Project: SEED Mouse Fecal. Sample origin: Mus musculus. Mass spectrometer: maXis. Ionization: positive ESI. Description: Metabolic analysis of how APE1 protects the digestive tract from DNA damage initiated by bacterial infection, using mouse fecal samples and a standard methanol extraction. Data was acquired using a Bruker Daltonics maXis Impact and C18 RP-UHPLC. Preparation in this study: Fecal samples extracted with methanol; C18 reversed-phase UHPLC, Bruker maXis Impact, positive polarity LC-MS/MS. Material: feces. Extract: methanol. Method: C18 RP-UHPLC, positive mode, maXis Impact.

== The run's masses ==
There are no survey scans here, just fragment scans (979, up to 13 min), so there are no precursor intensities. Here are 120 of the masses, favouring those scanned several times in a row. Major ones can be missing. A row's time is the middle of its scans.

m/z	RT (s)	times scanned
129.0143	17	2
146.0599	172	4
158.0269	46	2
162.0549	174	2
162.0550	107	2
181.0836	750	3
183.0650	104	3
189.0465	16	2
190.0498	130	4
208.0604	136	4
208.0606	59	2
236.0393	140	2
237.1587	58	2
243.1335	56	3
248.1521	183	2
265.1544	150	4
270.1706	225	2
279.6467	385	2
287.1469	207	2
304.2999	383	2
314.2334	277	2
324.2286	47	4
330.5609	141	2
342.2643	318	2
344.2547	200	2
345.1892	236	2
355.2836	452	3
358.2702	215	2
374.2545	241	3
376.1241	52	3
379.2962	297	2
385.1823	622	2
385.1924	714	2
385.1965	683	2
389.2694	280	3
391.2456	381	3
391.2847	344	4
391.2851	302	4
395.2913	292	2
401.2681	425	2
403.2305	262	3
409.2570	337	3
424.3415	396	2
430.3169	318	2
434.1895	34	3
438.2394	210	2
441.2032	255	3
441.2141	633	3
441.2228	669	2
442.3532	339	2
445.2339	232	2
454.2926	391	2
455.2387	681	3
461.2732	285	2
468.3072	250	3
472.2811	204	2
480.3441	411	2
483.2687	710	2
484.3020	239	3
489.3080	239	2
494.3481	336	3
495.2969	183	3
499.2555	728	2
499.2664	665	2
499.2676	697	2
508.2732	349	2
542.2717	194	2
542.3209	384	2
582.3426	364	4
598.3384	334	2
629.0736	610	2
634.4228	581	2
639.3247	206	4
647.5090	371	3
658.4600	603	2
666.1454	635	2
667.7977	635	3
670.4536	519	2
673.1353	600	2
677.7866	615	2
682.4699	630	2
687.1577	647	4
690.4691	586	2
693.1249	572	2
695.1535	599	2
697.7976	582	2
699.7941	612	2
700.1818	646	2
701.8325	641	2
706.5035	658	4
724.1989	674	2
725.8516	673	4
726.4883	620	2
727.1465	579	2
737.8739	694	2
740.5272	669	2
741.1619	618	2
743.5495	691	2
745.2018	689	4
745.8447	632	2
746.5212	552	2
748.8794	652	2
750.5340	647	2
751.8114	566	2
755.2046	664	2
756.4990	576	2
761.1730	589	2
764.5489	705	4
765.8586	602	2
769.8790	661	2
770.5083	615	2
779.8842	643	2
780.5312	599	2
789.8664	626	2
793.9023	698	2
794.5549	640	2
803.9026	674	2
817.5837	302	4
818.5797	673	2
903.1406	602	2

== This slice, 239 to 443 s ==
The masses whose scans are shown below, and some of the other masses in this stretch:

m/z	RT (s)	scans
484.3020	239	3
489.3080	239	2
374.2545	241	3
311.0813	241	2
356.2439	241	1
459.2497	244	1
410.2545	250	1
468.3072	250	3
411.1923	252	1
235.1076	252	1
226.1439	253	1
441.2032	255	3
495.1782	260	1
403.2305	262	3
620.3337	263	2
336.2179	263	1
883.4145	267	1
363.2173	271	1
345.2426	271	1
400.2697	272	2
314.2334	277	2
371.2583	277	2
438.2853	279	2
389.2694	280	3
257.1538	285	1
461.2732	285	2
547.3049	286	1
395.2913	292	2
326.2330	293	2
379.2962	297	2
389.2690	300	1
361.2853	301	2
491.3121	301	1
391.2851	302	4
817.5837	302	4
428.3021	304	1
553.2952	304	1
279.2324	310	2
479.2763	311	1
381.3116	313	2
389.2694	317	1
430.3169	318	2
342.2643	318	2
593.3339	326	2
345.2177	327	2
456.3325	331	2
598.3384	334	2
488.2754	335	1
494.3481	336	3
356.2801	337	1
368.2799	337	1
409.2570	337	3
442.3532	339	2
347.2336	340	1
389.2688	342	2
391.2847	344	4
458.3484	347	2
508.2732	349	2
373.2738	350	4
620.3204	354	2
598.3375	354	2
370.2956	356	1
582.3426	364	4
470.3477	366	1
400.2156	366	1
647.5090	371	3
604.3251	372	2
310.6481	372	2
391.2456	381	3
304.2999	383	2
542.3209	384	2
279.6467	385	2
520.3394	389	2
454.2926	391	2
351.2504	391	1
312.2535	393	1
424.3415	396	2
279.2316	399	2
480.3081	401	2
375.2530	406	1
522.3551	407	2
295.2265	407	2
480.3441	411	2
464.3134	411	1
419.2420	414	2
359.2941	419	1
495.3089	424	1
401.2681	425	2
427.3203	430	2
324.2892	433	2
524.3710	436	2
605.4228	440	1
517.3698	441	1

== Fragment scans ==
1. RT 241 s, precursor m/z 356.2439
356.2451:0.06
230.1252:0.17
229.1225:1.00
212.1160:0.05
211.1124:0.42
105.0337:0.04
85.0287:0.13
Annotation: Tentative composition C19H34NO5+. This ion alone may not settle the call. Some main peaks are unassigned, so the spectrum may be mixed.

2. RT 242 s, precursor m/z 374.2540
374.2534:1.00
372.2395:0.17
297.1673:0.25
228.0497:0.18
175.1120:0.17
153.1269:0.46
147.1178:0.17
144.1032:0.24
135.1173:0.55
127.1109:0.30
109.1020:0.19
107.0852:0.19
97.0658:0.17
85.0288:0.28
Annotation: [M+H]+ of CAR 12:1;O2, C19H35NO6 (rule-based lipid annotation).
Assigned peaks:
85.0288 = C4H5O2+
97.0658 = C6H9O+
107.0852 = C8H11+
109.1020 = C8H13+
127.1109 = C8H15O+
135.1173 = C10H15+
147.1178 = C11H15+
153.1269 = C10H17O+
175.1120 = C12H15O+
297.1673 = C16H25O5+
374.2534 = C19H36NO6+ (precursor)

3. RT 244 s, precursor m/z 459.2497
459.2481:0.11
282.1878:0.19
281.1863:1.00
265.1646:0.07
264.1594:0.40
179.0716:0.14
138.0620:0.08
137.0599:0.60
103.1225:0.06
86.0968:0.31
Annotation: C25H35N2O6+; most likely C25H34N2O6 as [M+H]+. No structure assigned. Confidence 0.96. Class: Phenols.
Candidates for C25H34N2O6 [M+H]+, with the chance of each:
0.18 COc1cc(CCC(=O)NCCCCCNC(=O)CCc2ccc(O)c(OC)c2)ccc1O (in silico)
0.03 COc1ccc(CCC(=O)NCCCCCNC(=O)CCc2ccc(OC)c(O)c2)cc1O (in silico)
0.79 none of these
Assigned peaks:
86.0968 = C5H12N+
103.1225 = C5H15N2+
137.0599 = C8H9O2+
179.0716 = C13H9N+•
264.1594 = C15H22NO3+
281.1863 = C15H25N2O3+
459.2481 = C25H35N2O6+ (precursor)

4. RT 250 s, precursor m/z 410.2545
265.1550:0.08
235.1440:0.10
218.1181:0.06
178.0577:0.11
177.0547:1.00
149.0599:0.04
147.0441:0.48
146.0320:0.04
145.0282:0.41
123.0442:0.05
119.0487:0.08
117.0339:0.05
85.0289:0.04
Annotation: Tentative composition C22H36NO6+. Confidence 0.59.
Candidates for C22H32O6 [M+NH4]+, with the chance of each:
0.15 COc1cc(C=CC(=O)OCCCCCCCCCCCC(=O)O)ccc1O (in silico)
0.85 none of these
Assigned peaks:
85.0289 = C4H5O2+
117.0339 = C8H5O+
119.0487 = C8H7O+
145.0282 = C9H5O2+
147.0441 = C9H7O2+
149.0599 = C9H9O2+
177.0547 = C10H9O3+
218.1181 = C13H16NO2+

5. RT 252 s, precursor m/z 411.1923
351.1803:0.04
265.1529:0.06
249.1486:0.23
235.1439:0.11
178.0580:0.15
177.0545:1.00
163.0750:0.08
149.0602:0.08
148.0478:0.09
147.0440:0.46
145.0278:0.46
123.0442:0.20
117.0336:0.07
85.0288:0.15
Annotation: C23H27N2O5+; most likely C23H26N2O5 as [M+H]+. No structure assigned. Confidence 0.96.
Candidates for C23H26N2O5 [M+H]+, with the chance of each:
0.46 COc1cc(C=CC(=O)NCCCCNC(=O)C=Cc2ccc(O)cc2)ccc1O
0.07 Coumaroyl feruloylputrescine, COc1cc(C=CC(=O)N(CCCCN)C(=O)C=Cc2ccc(O)cc2)ccc1O
0.47 none of these
Assigned peaks:
85.0288 = C4H5O2+
117.0336 = C8H5O+
145.0278 = C9H5O2+
147.0440 = C9H7O2+
149.0602 = C9H9O2+
163.0750 = C10H11O2+
177.0545 = C10H9O3+
235.1439 = C13H19N2O2+
249.1486 = C15H21O3+
265.1529 = C14H21N2O3+

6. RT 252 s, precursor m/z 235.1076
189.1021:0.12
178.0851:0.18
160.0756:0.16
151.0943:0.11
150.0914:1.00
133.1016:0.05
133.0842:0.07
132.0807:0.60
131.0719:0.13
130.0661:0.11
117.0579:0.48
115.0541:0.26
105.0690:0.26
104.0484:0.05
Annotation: C12H15N2O3+; most likely C12H14N2O3 as [M+H]+. No structure assigned. Confidence 0.99. Class: Carboxylic acids and derivatives.
Candidates for C12H14N2O3 [M+H]+, with the chance of each:
0.17 C=CCCc1ccc(C(=O)NCC(=O)O)nc1 (in silico)
0.83 none of these
Assigned peaks:
104.0484 = C7H6N+
105.0690 = C8H9+
115.0541 = C9H7+
117.0579 = C8H7N+•
130.0661 = C9H8N+
131.0719 = C9H9N+•
132.0807 = C9H10N+
133.1016 = C10H13+
150.0914 = C9H12NO+
160.0756 = C10H10NO+
178.0851 = C10H12NO2+
189.1021 = C11H13N2O+

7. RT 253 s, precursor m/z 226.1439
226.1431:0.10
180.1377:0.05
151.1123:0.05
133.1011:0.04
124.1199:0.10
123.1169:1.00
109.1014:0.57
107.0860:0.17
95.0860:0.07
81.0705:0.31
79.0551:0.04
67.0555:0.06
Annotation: Composition C12H20NO3+; not identified further. Confidence 0.99. Class: Carboxylic acids and derivatives.
Assigned peaks:
79.0551 = C6H7+
81.0705 = C6H9+
95.0860 = C7H11+
107.0860 = C8H11+
109.1014 = C8H13+
123.1169 = C9H15+
133.1011 = C10H13+
151.1123 = C10H15O+
180.1377 = C11H18NO+
226.1431 = C12H20NO3+ (precursor)

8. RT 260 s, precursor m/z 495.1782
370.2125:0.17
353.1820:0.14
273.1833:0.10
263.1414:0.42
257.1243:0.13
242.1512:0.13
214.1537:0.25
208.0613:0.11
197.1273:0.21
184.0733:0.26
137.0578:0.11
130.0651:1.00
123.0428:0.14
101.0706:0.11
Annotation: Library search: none. Formula: undetermined. Small ions: 130.0651 C9H8N+, 101.0706 C4H9N2O+.

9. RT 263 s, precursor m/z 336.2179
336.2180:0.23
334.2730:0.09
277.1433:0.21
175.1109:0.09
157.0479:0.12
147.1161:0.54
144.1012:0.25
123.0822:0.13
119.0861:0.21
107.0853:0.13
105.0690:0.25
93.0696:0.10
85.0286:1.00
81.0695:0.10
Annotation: A weak lead: CAR 12:4, C19H29NO4, [M+H]+. Confidence 0.61.
Assigned peaks:
81.0695 = C6H9+
85.0286 = C4H5O2+
93.0696 = C7H9+
105.0690 = C8H9+
107.0853 = C8H11+
119.0861 = C9H11+
144.1012 = C7H14NO2+
147.1161 = C11H15+
175.1109 = C12H15O+
277.1433 = C16H21O4+
336.2180 = C19H30NO4+ (precursor)

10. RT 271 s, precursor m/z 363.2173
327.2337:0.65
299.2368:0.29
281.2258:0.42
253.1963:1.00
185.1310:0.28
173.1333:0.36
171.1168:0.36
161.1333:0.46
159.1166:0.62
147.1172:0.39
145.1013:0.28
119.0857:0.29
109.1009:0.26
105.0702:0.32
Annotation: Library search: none. Formula: undetermined. Small ions: 173.1333 C13H17+, 171.1168 C13H15+, 161.1333 C12H17+, 159.1166 C12H15+, 147.1172 C11H15+, 145.1013 C11H13+, 119.0857 C9H11+, 109.1009 C8H13+, 105.0702 C8H9+.

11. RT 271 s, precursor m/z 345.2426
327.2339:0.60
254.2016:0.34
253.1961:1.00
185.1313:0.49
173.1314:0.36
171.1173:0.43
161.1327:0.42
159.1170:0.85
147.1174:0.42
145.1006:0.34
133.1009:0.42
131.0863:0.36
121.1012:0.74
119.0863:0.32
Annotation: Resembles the [M+H-2H2O]+ spectrum of 1beta,3alpha,7alpha-Trihydroxy-5beta-cholan-24-oic Acid (CC(CCC(=O)O)C1CCC2C3C(O)CC4CC(O)CC(O)C4(C)C3CCC12C, m/z 373.2737); the precursor differs by -C2H4. Ion formula C22H33O3+. The link is tentative.
Assigned peaks:
119.0863 = C9H11+
121.1012 = C9H13+
131.0863 = C10H11+
133.1009 = C10H13+
145.1006 = C11H13+
147.1174 = C11H15+
159.1170 = C12H15+
161.1327 = C12H17+
171.1173 = C13H15+
173.1314 = C13H17+
185.1313 = C14H17+
327.2339 = C22H31O2+

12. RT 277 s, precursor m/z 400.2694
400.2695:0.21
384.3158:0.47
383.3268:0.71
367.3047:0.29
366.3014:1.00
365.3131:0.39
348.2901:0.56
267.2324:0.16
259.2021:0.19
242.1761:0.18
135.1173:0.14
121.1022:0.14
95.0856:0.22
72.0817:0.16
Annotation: Composition C21H38NO6+; not identified further. This scan alone may not settle the call. Some main peaks are unassigned, so the spectrum may be mixed.

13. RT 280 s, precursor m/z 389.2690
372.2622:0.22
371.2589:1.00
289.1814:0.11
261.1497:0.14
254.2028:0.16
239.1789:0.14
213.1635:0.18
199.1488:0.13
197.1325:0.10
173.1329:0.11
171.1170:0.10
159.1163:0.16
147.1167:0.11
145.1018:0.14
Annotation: Level 3: related to the [M+H-2H2O]+ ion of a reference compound, CC(CCCC(=O)O)C1CCC2C3C(O)CC4CC(O)CCC4(C)C3CC(O)C12C, with +O -CH2 (+1.9793 Da). Ion formula C24H37O4+.
Assigned peaks:
145.1018 = C11H13+
147.1167 = C11H15+
159.1163 = C12H15+
171.1170 = C13H15+
173.1329 = C13H17+
197.1325 = C15H17+
199.1488 = C15H19+
213.1635 = C16H21+
239.1789 = C18H23+
254.2028 = C19H26+•
261.1497 = C16H21O3+
289.1814 = C18H25O3+
371.2589 = C24H35O3+

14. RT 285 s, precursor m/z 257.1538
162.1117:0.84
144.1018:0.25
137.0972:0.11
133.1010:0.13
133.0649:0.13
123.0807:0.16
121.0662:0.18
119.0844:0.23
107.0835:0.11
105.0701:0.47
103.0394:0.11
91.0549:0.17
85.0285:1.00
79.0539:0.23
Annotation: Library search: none. Formula: undetermined. Small ions: 137.0972 C9H13O+, 133.1010 C10H13+, 105.0701 C8H9+, 91.0549 C7H7+, 85.0285 C4H5O2+, 79.0539 C6H7+.

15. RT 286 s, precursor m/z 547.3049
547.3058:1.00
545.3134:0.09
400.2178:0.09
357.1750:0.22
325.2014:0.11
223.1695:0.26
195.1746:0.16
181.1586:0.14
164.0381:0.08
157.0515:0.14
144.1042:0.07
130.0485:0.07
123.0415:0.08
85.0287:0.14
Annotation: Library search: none. Formula: undetermined. Small ions: 85.0287 C4H5O2+.

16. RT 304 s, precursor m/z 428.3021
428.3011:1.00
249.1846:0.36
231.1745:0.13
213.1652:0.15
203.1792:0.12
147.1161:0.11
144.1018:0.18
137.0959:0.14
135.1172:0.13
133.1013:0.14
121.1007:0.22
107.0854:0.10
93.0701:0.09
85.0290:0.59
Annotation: Fragments are those of a acylcarnitine. Mass fits CAR 16:2;O2, C23H41NO6, as [M+H]+.
Assigned peaks:
85.0290 = C4H5O2+
93.0701 = C7H9+
107.0854 = C8H11+
121.1007 = C9H13+
133.1013 = C10H13+
135.1172 = C10H15+
137.0959 = C9H13O+
144.1018 = C7H14NO2+
147.1161 = C11H15+
203.1792 = C15H23+
213.1652 = C16H21+
231.1745 = C16H23O+
249.1846 = C16H25O2+
428.3011 = C23H42NO6+ (precursor)

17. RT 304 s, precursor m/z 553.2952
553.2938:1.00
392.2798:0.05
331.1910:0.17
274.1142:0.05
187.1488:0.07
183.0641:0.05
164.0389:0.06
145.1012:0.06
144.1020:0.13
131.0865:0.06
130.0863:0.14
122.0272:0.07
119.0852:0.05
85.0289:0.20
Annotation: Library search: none. Formula: undetermined. Small ions: 145.1012 C11H13+, 131.0865 C10H11+, 119.0852 C9H11+, 85.0289 C4H5O2+.

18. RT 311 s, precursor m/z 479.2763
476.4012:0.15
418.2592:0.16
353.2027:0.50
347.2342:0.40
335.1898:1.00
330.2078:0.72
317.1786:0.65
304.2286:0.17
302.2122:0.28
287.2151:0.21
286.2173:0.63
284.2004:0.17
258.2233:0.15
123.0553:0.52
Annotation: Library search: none. Formula: undetermined. Mass differences fit C5H8O4 to 347.2342.

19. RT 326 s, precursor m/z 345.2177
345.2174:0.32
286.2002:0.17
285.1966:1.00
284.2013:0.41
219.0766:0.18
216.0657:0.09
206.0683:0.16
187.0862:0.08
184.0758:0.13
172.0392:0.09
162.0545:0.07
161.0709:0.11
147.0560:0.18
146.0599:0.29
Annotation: C20H29N2O3+; most likely C20H28N2O3 as [M+H]+. No structure assigned. Confidence 0.86.
Assigned peaks:
146.0599 = C9H8NO+
147.0560 = C8H7N2O+
161.0709 = C9H9N2O+
162.0545 = C9H8NO2+
172.0392 = C10H6NO2+
184.0758 = C12H10NO+
187.0862 = C11H11N2O+
206.0683 = C10H10N2O3+•
216.0657 = C12H10NO3+
219.0766 = C11H11N2O3+
284.2013 = C19H26NO+
285.1966 = C18H25N2O+
345.2174 = C20H29N2O3+ (precursor)

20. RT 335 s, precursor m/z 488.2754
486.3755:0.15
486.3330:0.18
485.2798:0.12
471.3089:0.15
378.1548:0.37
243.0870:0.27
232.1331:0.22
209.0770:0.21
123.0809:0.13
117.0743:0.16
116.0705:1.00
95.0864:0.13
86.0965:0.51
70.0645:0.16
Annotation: C26H38N3O6+; most likely C26H37N3O6 as [M+H]+. No structure assigned. Confidence 0.72. Class: Carboxylic acids and derivatives.
Assigned peaks:
70.0645 = C4H8N+
86.0965 = C5H12N+
95.0864 = C7H11+
116.0705 = C5H10NO2+
123.0809 = C8H11O+
209.0770 = C6H13N2O6+
232.1331 = C14H18NO2+
243.0870 = C11H15O6+

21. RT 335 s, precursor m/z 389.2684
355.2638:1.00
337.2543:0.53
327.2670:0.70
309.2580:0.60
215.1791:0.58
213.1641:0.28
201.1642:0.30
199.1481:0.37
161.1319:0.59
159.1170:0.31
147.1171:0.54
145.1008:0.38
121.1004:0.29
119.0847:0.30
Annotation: Composition C24H37O4+; not identified further. Confidence 0.96.
Assigned peaks:
119.0847 = C9H11+
121.1004 = C9H13+
145.1008 = C11H13+
147.1171 = C11H15+
159.1170 = C12H15+
161.1319 = C12H17+
199.1481 = C15H19+
201.1642 = C15H21+
213.1641 = C16H21+
215.1791 = C16H23+
309.2580 = C23H33+
327.2670 = C23H35O+

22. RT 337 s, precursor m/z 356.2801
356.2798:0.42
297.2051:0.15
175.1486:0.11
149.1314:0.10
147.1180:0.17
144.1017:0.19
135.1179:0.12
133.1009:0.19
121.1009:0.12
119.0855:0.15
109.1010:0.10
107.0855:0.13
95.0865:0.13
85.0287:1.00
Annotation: Fragments are those of a acylcarnitine. Mass fits CAR 13:1, C20H37NO4, as [M+H]+.
Assigned peaks:
85.0287 = C4H5O2+
95.0865 = C7H11+
107.0855 = C8H11+
109.1010 = C8H13+
119.0855 = C9H11+
121.1009 = C9H13+
133.1009 = C10H13+
135.1179 = C10H15+
144.1017 = C7H14NO2+
149.1314 = C11H17+
175.1486 = C13H19+
297.2051 = C17H29O4+
356.2798 = C20H38NO4+ (precursor)

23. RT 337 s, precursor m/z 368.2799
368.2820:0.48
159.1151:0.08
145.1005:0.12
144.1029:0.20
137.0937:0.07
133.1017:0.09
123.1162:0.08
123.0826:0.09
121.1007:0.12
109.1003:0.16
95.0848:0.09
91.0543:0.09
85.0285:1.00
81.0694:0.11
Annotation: Composition C21H38NO4+; not identified further. Confidence 1.00.
Assigned peaks:
81.0694 = C6H9+
85.0285 = C4H5O2+
91.0543 = C7H7+
95.0848 = C7H11+
109.1003 = C8H13+
121.1007 = C9H13+
123.1162 = C9H15+
133.1017 = C10H13+
144.1029 = C7H14NO2+
145.1005 = C11H13+
368.2820 = C21H38NO4+ (precursor)

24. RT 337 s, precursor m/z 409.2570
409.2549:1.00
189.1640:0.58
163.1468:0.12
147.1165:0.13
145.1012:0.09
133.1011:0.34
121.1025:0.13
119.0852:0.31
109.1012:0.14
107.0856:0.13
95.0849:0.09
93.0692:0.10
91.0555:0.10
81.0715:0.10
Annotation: Tentative composition C23H37O6+. This scan alone may not settle the call. Confidence 0.75.
Candidates for C23H36O6 [M+H]+, with the chance of each:
0.15 Mevinic acid, CCC(C)C(=O)OC1CCC=C2C=CC(C)C(CCC(O)CC(O)CC(=O)O)C21
0.85 none of these
Assigned peaks:
93.0692 = C7H9+
95.0849 = C7H11+
107.0856 = C8H11+
109.1012 = C8H13+
119.0852 = C9H11+
133.1011 = C10H13+
145.1012 = C11H13+
147.1165 = C11H15+
163.1468 = C12H19+
189.1640 = C14H21+
409.2549 = C23H37O6+ (precursor)

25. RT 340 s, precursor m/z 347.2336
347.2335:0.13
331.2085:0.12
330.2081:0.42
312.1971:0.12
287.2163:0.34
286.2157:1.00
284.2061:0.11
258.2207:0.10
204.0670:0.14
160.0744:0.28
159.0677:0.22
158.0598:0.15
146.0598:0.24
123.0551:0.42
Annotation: Composition C20H31N2O3+; not identified further. Confidence 0.98.
Assigned peaks:
123.0551 = C6H7N2O+
146.0598 = C9H8NO+
158.0598 = C10H8NO+
159.0677 = C10H9NO+•
160.0744 = C10H10NO+
258.2207 = C18H28N+
286.2157 = C19H28NO+
312.1971 = C20H26NO2+
330.2081 = C20H28NO3+
347.2335 = C20H31N2O3+ (precursor)

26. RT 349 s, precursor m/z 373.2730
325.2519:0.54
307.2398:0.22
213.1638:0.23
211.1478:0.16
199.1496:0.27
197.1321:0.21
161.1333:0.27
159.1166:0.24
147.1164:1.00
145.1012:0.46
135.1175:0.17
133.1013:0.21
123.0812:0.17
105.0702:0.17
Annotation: Composition C24H37O3+; not identified further. Confidence 1.00. Class: Steroids and steroid derivatives.
Assigned peaks:
105.0702 = C8H9+
123.0812 = C8H11O+
133.1013 = C10H13+
135.1175 = C10H15+
145.1012 = C11H13+
147.1164 = C11H15+
159.1166 = C12H15+
161.1333 = C12H17+
197.1321 = C15H17+
211.1478 = C16H19+
213.1638 = C16H21+
307.2398 = C23H31+
325.2519 = C23H33O+

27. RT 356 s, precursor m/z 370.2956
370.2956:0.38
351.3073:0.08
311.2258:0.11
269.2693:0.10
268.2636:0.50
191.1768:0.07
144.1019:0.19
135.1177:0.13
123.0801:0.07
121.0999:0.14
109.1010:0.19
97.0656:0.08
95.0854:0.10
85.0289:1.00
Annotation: Composition C21H40NO4+; not identified further. Confidence 0.97. Class: Fatty Acyls.
Assigned peaks:
85.0289 = C4H5O2+
95.0854 = C7H11+
97.0656 = C6H9O+
109.1010 = C8H13+
121.0999 = C9H13+
123.0801 = C8H11O+
135.1177 = C10H15+
144.1019 = C7H14NO2+
268.2636 = C17H34NO+
370.2956 = C21H40NO4+ (precursor)

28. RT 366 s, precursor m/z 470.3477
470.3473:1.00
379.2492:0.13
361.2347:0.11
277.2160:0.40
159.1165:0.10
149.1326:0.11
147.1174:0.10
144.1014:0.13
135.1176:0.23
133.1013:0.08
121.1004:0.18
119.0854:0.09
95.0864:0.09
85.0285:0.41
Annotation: Level 3: CAR 19:2;O2 | C26H47NO6 | [M+H]+.
Assigned peaks:
85.0285 = C4H5O2+
95.0864 = C7H11+
119.0854 = C9H11+
121.1004 = C9H13+
133.1013 = C10H13+
135.1176 = C10H15+
144.1014 = C7H14NO2+
147.1174 = C11H15+
149.1326 = C11H17+
159.1165 = C12H15+
277.2160 = C18H29O2+
470.3473 = C26H48NO6+ (precursor)

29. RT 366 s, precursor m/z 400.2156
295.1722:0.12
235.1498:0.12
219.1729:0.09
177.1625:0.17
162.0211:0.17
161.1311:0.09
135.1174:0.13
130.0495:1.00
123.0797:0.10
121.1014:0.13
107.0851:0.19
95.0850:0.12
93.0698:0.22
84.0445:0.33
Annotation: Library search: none. Ranked ion formulas (unconfirmed): C20H34NO5S+, score 0.70. If C20H34NO5S+: peaks explained: 295.1722 C17H27O2S+, 235.1498 C15H23S+, 219.1729 C15H23O+, 177.1625 C13H21+, 162.0211 C5H8NO3S+, 161.1311 C12H17+, 135.1174 C10H15+, 130.0495 C5H8NO3+, 123.0797 C8H11O+, 121.1014 C9H13+, 107.0851 C8H11+, 95.0850 C7H11+, 93.0698 C7H9+, 84.0445 C4H6NO+.

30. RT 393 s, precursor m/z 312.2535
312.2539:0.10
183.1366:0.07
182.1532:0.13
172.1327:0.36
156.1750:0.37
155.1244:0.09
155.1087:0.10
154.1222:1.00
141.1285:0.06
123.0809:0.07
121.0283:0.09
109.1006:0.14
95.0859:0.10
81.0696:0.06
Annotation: Tentative composition C18H34NO3+. Confidence 0.78.
Assigned peaks:
81.0696 = C6H9+
95.0859 = C7H11+
109.1006 = C8H13+
121.0283 = C7H5O2+
123.0809 = C8H11O+
141.1285 = C9H17O+
154.1222 = C9H16NO+
156.1750 = C10H22N+
172.1327 = C9H18NO2+
182.1532 = C11H20NO+
183.1366 = C11H19O2+
312.2539 = C18H34NO3+ (precursor)

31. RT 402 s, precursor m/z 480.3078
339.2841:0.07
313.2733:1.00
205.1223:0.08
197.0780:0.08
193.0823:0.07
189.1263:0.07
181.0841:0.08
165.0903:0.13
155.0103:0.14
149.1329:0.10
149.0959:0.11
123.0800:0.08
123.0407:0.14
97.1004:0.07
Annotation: Composition C23H47NO7P+; not identified further. Confidence 0.98. Class: Glycerophospholipids.
Assigned peaks:
97.1004 = C7H13+
123.0800 = C8H11O+
149.0959 = C10H13O+
149.1329 = C11H17+
155.0103 = C3H8O5P+
165.0903 = C10H13O2+
189.1263 = C13H17O+
205.1223 = C13H17O2+
313.2733 = C19H37O3+

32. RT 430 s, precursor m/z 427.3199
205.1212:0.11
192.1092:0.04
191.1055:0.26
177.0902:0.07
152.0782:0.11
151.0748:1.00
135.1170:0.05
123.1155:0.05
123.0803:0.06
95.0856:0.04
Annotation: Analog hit: gamma-Tocotrienol | CC(C)=CCCC(C)=CCCC(C)=CCCC1(C)CCc2cc(O)c(C)c(C)c2O1 | [M+H]+ | delta +15.9949 | +O. Ion C28H43O3+, neutral C28H42O3. Treat the relationship as a lead only.
Assigned peaks:
95.0856 = C7H11+
123.0803 = C8H11O+
123.1155 = C9H15+
135.1170 = C10H15+
151.0748 = C9H11O2+
177.0902 = C11H13O2+
191.1055 = C12H15O2+
205.1212 = C13H17O2+

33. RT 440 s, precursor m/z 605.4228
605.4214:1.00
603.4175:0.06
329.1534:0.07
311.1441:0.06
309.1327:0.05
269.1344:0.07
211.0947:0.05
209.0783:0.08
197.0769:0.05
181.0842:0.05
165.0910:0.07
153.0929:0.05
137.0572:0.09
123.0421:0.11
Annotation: Tentatively Polidocanol, CCCCCCCCCCCCOCCOCCOCCOCCOCCOCCOCCOCCOCCO or a related isomer (C30H62O10, [M+Na]+). This ion alone may not settle the call. Confidence 0.64.
Assigned peaks:
165.0910 = C10H13O2+
605.4214 = C30H62NaO10+ (precursor)

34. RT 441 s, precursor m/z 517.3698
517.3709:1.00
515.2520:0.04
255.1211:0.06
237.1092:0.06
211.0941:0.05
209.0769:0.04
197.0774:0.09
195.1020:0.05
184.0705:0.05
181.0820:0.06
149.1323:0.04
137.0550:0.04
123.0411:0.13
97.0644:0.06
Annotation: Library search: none. Formula: undetermined. Small ions: 149.1323 C11H17+.

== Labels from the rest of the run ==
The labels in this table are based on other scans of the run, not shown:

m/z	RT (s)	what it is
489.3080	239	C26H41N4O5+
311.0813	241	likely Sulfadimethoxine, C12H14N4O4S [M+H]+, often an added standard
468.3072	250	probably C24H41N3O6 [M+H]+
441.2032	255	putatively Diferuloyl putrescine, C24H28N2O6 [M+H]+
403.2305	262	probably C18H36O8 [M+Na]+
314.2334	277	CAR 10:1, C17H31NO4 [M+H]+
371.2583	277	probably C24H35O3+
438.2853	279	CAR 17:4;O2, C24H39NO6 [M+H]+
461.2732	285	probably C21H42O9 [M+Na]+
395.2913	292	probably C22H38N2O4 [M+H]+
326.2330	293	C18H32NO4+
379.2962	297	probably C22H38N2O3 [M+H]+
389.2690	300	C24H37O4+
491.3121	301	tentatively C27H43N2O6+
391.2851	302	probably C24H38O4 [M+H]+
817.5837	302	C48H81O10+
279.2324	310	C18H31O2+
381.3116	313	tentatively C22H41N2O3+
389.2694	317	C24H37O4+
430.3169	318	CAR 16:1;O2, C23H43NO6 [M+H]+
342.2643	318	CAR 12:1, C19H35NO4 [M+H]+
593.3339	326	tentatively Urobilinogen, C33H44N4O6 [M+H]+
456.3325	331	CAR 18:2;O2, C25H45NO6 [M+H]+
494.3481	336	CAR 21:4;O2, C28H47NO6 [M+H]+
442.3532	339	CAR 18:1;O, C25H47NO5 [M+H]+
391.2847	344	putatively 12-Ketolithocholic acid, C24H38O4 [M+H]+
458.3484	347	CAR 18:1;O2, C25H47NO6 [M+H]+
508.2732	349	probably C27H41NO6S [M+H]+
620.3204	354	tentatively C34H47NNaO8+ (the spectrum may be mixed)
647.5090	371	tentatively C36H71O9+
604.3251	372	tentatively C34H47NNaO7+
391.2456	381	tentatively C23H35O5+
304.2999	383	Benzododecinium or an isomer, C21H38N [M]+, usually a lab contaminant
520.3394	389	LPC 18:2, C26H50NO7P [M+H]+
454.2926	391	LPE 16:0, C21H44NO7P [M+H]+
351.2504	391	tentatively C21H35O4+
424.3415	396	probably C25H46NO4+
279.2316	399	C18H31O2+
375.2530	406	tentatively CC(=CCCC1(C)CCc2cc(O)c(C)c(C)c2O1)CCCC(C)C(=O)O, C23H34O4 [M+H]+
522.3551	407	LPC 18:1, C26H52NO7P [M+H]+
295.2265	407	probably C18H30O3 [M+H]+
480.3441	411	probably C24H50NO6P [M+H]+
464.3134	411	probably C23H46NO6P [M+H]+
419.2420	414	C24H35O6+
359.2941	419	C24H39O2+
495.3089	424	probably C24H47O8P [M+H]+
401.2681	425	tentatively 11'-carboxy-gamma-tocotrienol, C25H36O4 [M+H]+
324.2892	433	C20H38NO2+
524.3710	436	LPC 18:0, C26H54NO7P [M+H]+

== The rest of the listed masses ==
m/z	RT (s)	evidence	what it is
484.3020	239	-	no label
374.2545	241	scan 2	CAR 12:1;O2, C19H35NO6 [M+H]+
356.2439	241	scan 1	tentatively C19H34NO5+ (the spectrum may be mixed)
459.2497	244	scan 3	probably C25H34N2O6 [M+H]+
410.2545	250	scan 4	tentatively C22H36NO6+
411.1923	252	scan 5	probably C23H26N2O5 [M+H]+
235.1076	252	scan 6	probably C12H14N2O3 [M+H]+
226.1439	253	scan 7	C12H20NO3+
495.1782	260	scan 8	no label
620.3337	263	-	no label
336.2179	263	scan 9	tentatively CAR 12:4, C19H29NO4 [M+H]+
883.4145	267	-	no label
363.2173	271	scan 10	no label
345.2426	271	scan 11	C22H33O3+
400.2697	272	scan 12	probably C21H38NO6+ (the spectrum may be mixed)
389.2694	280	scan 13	C24H37O4+
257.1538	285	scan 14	no label
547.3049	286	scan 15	no label
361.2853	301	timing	probably [M+H-H2O]+ of the molecule that gives 379.2962 (C22H38N2O3)
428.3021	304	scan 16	CAR 16:2;O2, C23H41NO6 [M+H]+
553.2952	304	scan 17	no label
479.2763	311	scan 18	no label
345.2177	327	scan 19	probably C20H28N2O3 [M+H]+
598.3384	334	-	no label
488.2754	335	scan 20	probably C26H37N3O6 [M+H]+
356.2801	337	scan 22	CAR 13:1, C20H37NO4 [M+H]+
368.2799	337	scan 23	C21H38NO4+
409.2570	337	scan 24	tentatively C23H37O6+
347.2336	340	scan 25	C20H31N2O3+
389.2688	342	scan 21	C24H37O4+
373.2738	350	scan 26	C24H37O3+
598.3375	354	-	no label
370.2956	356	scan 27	C21H40NO4+
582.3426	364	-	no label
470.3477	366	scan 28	CAR 19:2;O2, C26H47NO6 [M+H]+
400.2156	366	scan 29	no label
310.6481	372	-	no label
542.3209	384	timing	probably [M+Na]+ of the molecule that gives 520.3394 (LPC 18:2)
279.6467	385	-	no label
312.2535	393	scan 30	tentatively C18H34NO3+
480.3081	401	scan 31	C23H47NO7P+
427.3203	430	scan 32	probably C28H42O3 [M+H]+
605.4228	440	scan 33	tentatively Polidocanol or an isomer, C30H62O10 [M+Na]+, usually a lab contaminant
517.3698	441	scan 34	no label

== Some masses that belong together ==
- At 297 s, 2 masses probably come from one molecule, C22H38N2O3: 379.2962 [M+H]+ and 361.2853 [M+H-H2O]+.
- At 389 s, 2 masses probably come from one molecule, LPC 18:2 (C26H50NO7P): 520.3394 [M+H]+ and 542.3209 [M+Na]+.